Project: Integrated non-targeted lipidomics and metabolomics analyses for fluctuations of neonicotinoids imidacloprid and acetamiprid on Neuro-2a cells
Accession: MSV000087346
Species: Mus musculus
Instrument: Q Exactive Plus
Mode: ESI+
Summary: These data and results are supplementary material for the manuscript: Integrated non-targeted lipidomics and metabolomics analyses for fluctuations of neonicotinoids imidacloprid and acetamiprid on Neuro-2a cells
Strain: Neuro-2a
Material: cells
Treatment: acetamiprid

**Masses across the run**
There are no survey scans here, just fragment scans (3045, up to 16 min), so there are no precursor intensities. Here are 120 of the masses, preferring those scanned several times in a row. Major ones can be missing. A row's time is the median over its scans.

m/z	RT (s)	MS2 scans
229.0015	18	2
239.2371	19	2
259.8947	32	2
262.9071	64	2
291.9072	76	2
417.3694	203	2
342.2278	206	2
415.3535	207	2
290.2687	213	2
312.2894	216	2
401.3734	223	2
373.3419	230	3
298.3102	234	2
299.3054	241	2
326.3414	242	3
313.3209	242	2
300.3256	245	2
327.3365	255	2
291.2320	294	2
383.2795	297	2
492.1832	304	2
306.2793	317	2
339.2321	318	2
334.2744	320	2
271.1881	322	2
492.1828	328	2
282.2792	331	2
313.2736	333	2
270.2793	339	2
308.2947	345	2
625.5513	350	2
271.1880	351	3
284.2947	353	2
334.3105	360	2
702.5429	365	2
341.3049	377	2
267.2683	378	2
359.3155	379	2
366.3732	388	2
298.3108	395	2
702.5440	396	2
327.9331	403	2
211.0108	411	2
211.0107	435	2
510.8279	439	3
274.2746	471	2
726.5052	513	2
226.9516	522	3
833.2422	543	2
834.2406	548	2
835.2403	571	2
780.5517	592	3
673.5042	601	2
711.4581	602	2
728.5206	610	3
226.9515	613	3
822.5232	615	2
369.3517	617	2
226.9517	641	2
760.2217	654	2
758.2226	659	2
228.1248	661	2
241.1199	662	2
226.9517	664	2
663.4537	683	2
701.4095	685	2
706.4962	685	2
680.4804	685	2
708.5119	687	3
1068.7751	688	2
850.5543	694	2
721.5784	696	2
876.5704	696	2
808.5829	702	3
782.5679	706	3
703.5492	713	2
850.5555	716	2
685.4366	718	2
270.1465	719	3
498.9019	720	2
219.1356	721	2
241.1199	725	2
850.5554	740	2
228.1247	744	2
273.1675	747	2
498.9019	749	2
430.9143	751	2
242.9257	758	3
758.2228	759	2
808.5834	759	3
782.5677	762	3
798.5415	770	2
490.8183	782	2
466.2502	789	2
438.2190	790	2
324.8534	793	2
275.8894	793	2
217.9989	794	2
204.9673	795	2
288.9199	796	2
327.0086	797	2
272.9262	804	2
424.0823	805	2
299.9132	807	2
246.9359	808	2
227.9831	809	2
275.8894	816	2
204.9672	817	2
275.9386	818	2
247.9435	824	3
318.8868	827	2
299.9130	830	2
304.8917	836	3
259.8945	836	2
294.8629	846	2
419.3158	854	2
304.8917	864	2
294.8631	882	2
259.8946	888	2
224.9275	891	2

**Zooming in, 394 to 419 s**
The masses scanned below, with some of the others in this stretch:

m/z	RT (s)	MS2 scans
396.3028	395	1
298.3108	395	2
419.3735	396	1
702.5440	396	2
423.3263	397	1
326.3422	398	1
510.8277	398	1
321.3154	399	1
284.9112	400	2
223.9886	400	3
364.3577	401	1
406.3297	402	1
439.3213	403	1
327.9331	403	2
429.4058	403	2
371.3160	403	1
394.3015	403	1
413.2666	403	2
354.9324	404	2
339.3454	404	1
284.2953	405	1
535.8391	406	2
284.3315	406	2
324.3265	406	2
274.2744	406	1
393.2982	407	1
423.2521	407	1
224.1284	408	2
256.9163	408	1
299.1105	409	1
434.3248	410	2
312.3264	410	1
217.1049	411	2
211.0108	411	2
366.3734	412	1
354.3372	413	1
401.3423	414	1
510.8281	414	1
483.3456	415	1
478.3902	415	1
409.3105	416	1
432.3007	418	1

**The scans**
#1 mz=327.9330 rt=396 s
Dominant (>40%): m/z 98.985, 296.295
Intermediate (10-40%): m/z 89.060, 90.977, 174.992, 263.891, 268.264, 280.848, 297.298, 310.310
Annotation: Small ions: 89.060 C4H9O2+.

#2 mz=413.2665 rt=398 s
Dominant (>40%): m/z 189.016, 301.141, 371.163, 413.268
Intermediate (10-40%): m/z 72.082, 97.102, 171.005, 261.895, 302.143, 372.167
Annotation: Tentatively Diisooctyl phthalate, CC(C)CCCCCOC(=O)c1ccccc1C(=O)OCCCCCC(C)C or a related isomer (C24H38O4, [M+Na]+). (p = 0.56).
Peak assignments: 413.268 C24H38NaO4+ precursor; 301.141 C16H22NaO4+; 189.016 C8H6NaO4+; 97.102 C7H13+

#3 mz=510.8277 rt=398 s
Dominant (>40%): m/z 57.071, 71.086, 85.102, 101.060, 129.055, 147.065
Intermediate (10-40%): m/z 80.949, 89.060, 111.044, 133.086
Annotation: Small ions: 129.055 C6H9O3+, 111.044 C6H7O2+, 101.060 C5H9O2+, 89.060 C4H9O2+, 85.102 C6H13+, 71.086 C5H11+, 57.071 C4H9+. Commonly read as 89.060 (polyethylene glycol unit), though other structures fit.

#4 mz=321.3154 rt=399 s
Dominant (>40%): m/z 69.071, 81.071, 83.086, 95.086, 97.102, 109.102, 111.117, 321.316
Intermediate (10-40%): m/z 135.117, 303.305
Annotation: Ion formula C22H41O+; adduct and structure open. (p = 1.00).
Peak assignments: 321.316 C22H41O+ precursor; 303.305 C22H39+; 135.117 C10H15+; 111.117 C8H15+; 109.102 C8H13+; 97.102 C7H13+; 95.086 C7H11+; 83.086 C6H11+; 81.071 C6H9+; 69.071 C5H9+

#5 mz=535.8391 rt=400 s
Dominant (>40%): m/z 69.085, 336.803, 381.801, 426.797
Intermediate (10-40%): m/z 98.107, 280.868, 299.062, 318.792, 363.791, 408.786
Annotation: Reads as inorganic or metal-containing ion. (p = 0.80)

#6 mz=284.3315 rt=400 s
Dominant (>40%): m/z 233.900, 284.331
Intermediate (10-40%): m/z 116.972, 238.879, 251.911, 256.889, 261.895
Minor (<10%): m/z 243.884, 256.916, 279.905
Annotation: Reads as inorganic or metal-containing ion. (p = 0.80)

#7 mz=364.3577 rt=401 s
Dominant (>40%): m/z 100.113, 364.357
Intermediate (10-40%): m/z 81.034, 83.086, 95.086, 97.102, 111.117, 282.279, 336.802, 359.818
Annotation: Tentatively the lipid FA 18:1 amide of cyclohexylamine (C24H45NO, [M+H]+). (p = 0.51).
Peak assignments: 364.357 C24H46NO+ precursor; 282.279 C18H36NO+; 111.117 C8H15+; 100.113 C6H14N+; 97.102 C7H13+; 95.086 C7H11+; 83.086 C6H11+; 81.034 C5H5O+

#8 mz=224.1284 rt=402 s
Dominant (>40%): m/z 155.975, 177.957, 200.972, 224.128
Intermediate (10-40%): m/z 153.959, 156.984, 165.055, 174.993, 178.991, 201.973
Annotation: Tentative composition C12H18NO3+. This scan alone may not settle the call. Some main peaks are unassigned, so the spectrum may be mixed.

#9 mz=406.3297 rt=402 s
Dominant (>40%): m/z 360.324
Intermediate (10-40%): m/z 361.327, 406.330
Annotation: Tentative composition C23H45NNaO3+. (p = 0.52).
Peak assignments: 406.330 C23H45NNaO3+ precursor; 360.324 C22H43NNaO+
Structure candidates for C23H45NO3 [M+Na]+, most likely first: Serinolamide A, CCCCCCCCCCCCCC=CCCC(=O)N(C)C(CO)COC, p=26%; something else, p=74%

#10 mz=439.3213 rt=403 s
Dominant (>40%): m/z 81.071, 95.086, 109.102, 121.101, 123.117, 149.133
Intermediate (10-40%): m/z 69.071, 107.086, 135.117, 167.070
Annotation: Level 4: C29H43O3+.
Peak assignments: 167.070 C9H11O3+; 149.133 C11H17+; 135.117 C10H15+; 123.117 C9H15+; 121.101 C9H13+; 109.102 C8H13+; 107.086 C8H11+; 95.086 C7H11+; 81.071 C6H9+; 69.071 C5H9+

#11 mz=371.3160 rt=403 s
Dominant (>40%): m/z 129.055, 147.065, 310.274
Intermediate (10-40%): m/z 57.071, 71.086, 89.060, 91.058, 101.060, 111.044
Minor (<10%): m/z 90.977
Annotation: [M+H]+ of C22H42O4; probably Di(2-ethylhexyl) adipate, CCCCC(CC)COC(=O)CCCCC(=O)OCC(CC)CCCC or a near isomer. (p = 0.88).
Peak assignments: 147.065 C6H11O4+; 129.055 C6H9O3+; 111.044 C6H7O2+; 101.060 C5H9O2+; 71.086 C5H11+; 57.071 C4H9+
Structure candidates for C22H42O4 [M+H]+, most likely first: Di(2-ethylhexyl) adipate, CCCCC(CC)COC(=O)CCCCC(=O)OCC(CC)CCCC, p=41%; something else, p=59%

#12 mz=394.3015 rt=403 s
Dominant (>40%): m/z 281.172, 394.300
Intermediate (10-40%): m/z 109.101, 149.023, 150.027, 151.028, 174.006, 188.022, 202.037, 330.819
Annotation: Tentative composition C22H42NaO4+. What was isolated is the M+1 isotope of that ion.

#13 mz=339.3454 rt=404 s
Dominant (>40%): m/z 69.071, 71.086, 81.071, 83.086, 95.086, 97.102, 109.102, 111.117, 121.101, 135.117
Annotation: Tentatively the lipid FA 22:1 amide (C22H43NO, [M+H]+). What was isolated is the M+1 isotope of that ion. (p = 0.51)

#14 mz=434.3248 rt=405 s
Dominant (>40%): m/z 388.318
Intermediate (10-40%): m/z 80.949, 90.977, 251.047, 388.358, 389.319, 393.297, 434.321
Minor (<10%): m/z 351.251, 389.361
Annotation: Tentative composition C24H45NNaO4+. Another ion of the same compound would help confirm this.

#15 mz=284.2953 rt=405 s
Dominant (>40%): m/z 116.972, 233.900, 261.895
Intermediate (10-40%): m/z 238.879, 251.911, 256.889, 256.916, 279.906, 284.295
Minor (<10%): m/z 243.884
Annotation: Reads as inorganic or metal-containing ion. (p = 0.80)

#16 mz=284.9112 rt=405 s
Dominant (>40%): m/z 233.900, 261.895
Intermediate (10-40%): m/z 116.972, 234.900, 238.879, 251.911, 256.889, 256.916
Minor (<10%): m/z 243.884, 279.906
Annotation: Reads as inorganic or metal-containing ion. (p = 0.80)

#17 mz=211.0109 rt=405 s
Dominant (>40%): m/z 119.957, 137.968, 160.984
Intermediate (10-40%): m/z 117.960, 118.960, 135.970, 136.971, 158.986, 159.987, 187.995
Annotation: Reads as inorganic or metal-containing ion. (p = 0.80)

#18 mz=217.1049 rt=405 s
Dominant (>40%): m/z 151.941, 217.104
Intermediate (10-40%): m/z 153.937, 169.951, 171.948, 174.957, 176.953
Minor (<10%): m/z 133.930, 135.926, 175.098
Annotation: Not annotated.

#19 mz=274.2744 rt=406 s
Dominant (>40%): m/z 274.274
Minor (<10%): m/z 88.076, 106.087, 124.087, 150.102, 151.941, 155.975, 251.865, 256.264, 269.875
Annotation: Ion formula C16H36NO2+; adduct and structure open.

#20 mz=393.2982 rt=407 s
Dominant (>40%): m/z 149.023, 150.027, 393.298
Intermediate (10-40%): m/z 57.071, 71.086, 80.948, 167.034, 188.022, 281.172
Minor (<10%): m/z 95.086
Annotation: Ion formula C22H42NaO4+; adduct and structure open.

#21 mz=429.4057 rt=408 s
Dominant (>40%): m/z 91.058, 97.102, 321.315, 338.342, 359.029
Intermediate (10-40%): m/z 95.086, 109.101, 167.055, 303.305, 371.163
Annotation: Tentative composition C25H53N2O3+. This scan alone may not settle the call. (p = 0.75).
Peak assignments: 338.342 C22H44NO+; 321.315 C22H41O+; 303.305 C22H39+; 109.101 C8H13+; 97.102 C7H13+; 95.086 C7H11+

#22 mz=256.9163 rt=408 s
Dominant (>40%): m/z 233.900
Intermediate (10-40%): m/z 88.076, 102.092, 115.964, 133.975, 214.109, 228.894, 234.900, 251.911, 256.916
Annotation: No confident match or formula.

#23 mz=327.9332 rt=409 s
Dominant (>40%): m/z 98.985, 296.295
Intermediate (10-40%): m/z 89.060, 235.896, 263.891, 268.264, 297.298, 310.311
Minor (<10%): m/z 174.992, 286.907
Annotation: Small ions: 89.060 C4H9O2+.

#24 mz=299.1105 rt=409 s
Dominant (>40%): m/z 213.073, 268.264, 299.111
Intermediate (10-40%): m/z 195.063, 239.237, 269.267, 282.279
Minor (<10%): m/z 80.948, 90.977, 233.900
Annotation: Ion C12H20NaO7+, likely [M+Na]+ of C12H20O7; structure open.

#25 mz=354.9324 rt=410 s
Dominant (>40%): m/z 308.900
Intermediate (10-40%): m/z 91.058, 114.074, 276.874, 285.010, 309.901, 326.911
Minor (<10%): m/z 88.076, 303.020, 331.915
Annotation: Reads as inorganic or metal-containing ion. (p = 0.80)

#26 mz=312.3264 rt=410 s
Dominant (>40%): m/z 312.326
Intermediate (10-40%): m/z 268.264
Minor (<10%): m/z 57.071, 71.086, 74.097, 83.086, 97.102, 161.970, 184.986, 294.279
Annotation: Tentative composition C20H42NO+. (p = 0.69).
Peak assignments: 312.326 C20H42NO+ precursor; 268.264 C17H34NO+; 97.102 C7H13+; 83.086 C6H11+; 74.097 C4H12N+; 71.086 C5H11+; 57.071 C4H9+

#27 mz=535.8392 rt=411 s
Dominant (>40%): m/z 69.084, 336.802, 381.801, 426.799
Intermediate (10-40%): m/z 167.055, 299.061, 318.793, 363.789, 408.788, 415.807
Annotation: Reads as inorganic or metal-containing ion. (p = 0.80)

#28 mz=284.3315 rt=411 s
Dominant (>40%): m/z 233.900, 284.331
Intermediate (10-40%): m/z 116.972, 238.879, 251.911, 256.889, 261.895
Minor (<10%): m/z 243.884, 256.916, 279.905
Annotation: Reads as inorganic or metal-containing ion. (p = 0.80)

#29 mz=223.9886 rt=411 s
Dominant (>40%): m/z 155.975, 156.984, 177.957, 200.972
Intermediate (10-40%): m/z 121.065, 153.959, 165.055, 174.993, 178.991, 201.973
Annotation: Reads as inorganic or metal-containing ion. (p = 0.80)

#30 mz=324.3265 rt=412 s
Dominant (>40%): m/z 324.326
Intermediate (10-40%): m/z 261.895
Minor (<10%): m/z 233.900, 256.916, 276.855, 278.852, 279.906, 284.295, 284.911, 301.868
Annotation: Unassigned.

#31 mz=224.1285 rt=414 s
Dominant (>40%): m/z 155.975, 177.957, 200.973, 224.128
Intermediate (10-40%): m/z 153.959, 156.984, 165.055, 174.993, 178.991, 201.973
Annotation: Tentative composition C12H18NO3+. This scan alone may not settle the call. Some main peaks are unassigned, so the spectrum may be mixed.

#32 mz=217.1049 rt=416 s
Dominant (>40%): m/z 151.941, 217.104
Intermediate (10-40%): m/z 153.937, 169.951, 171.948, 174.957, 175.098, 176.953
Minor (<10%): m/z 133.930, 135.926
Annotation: Unknown.

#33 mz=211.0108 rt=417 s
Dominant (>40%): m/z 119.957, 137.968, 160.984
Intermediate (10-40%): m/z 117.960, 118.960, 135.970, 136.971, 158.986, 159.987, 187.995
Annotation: Reads as inorganic or metal-containing ion. (p = 0.80)

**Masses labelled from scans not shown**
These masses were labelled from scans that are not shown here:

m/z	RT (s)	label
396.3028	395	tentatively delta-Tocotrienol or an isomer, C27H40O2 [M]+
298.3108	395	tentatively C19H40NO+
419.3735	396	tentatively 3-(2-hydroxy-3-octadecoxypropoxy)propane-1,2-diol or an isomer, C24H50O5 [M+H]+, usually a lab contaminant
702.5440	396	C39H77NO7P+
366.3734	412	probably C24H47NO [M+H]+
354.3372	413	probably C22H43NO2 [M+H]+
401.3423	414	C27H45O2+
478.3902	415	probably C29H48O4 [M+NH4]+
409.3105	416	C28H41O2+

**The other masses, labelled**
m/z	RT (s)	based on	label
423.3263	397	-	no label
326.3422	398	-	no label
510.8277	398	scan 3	no label
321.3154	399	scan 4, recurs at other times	C22H41O+ (perhaps background, or a peak's tail)
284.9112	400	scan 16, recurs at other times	probably an inorganic or metal-containing ion (perhaps background, or a peak's tail)
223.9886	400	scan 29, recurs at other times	probably an inorganic or metal-containing ion (perhaps background, or a peak's tail)
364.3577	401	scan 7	tentatively FA 18:1 amide of cyclohexylamine, C24H45NO [M+H]+, usually a lab contaminant
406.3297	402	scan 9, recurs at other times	tentatively C23H45NNaO3+ (perhaps background, or a peak's tail)
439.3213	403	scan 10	C29H43O3+
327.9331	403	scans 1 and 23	no label
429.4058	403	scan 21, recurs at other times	tentatively C25H53N2O3+ (perhaps background, or a peak's tail)
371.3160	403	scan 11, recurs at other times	likely Di(2-ethylhexyl) adipate or an isomer, C22H42O4 [M+H]+, usually a lab contaminant (perhaps background, or a peak's tail)
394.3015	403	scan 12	perhaps an isotope peak of C22H42NaO4+
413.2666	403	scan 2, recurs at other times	tentatively Diisooctyl phthalate or an isomer, C24H38O4 [M+Na]+, usually a lab contaminant (perhaps background, or a peak's tail)
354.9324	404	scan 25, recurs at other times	probably an inorganic or metal-containing ion (perhaps background, or a peak's tail)
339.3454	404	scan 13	perhaps an isotope peak of C22H44NO+
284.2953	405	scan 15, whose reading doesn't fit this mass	no label
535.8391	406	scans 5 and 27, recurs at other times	probably an inorganic or metal-containing ion (perhaps background, or a peak's tail)
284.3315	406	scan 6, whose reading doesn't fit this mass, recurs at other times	no label (perhaps background, or a peak's tail)
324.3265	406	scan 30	no label
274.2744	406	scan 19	probably C16H36NO2+
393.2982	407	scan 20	probably C22H42NaO4+
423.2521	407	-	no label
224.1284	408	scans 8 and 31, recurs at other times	tentatively C12H18NO3+ (the spectrum may be mixed) (perhaps background, or a peak's tail)
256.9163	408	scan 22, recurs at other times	no label (perhaps background, or a peak's tail)
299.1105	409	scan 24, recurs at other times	probably C12H20O7 [M+Na]+ (perhaps background, or a peak's tail)
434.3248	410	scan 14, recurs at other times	tentatively C24H45NNaO4+ (perhaps background, or a peak's tail)
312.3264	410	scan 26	tentatively C20H42NO+
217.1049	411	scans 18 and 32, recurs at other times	no label (perhaps background, or a peak's tail)
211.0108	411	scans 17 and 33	probably an inorganic or metal-containing ion
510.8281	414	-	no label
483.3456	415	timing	probably [M+Na]+ of the molecule that gives 478.3902 (C29H48O4)
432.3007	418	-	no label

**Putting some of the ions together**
- At 415 s, 2 masses probably come from one molecule, C29H48O4: 478.3902 [M+NH4]+ and 483.3456 [M+Na]+.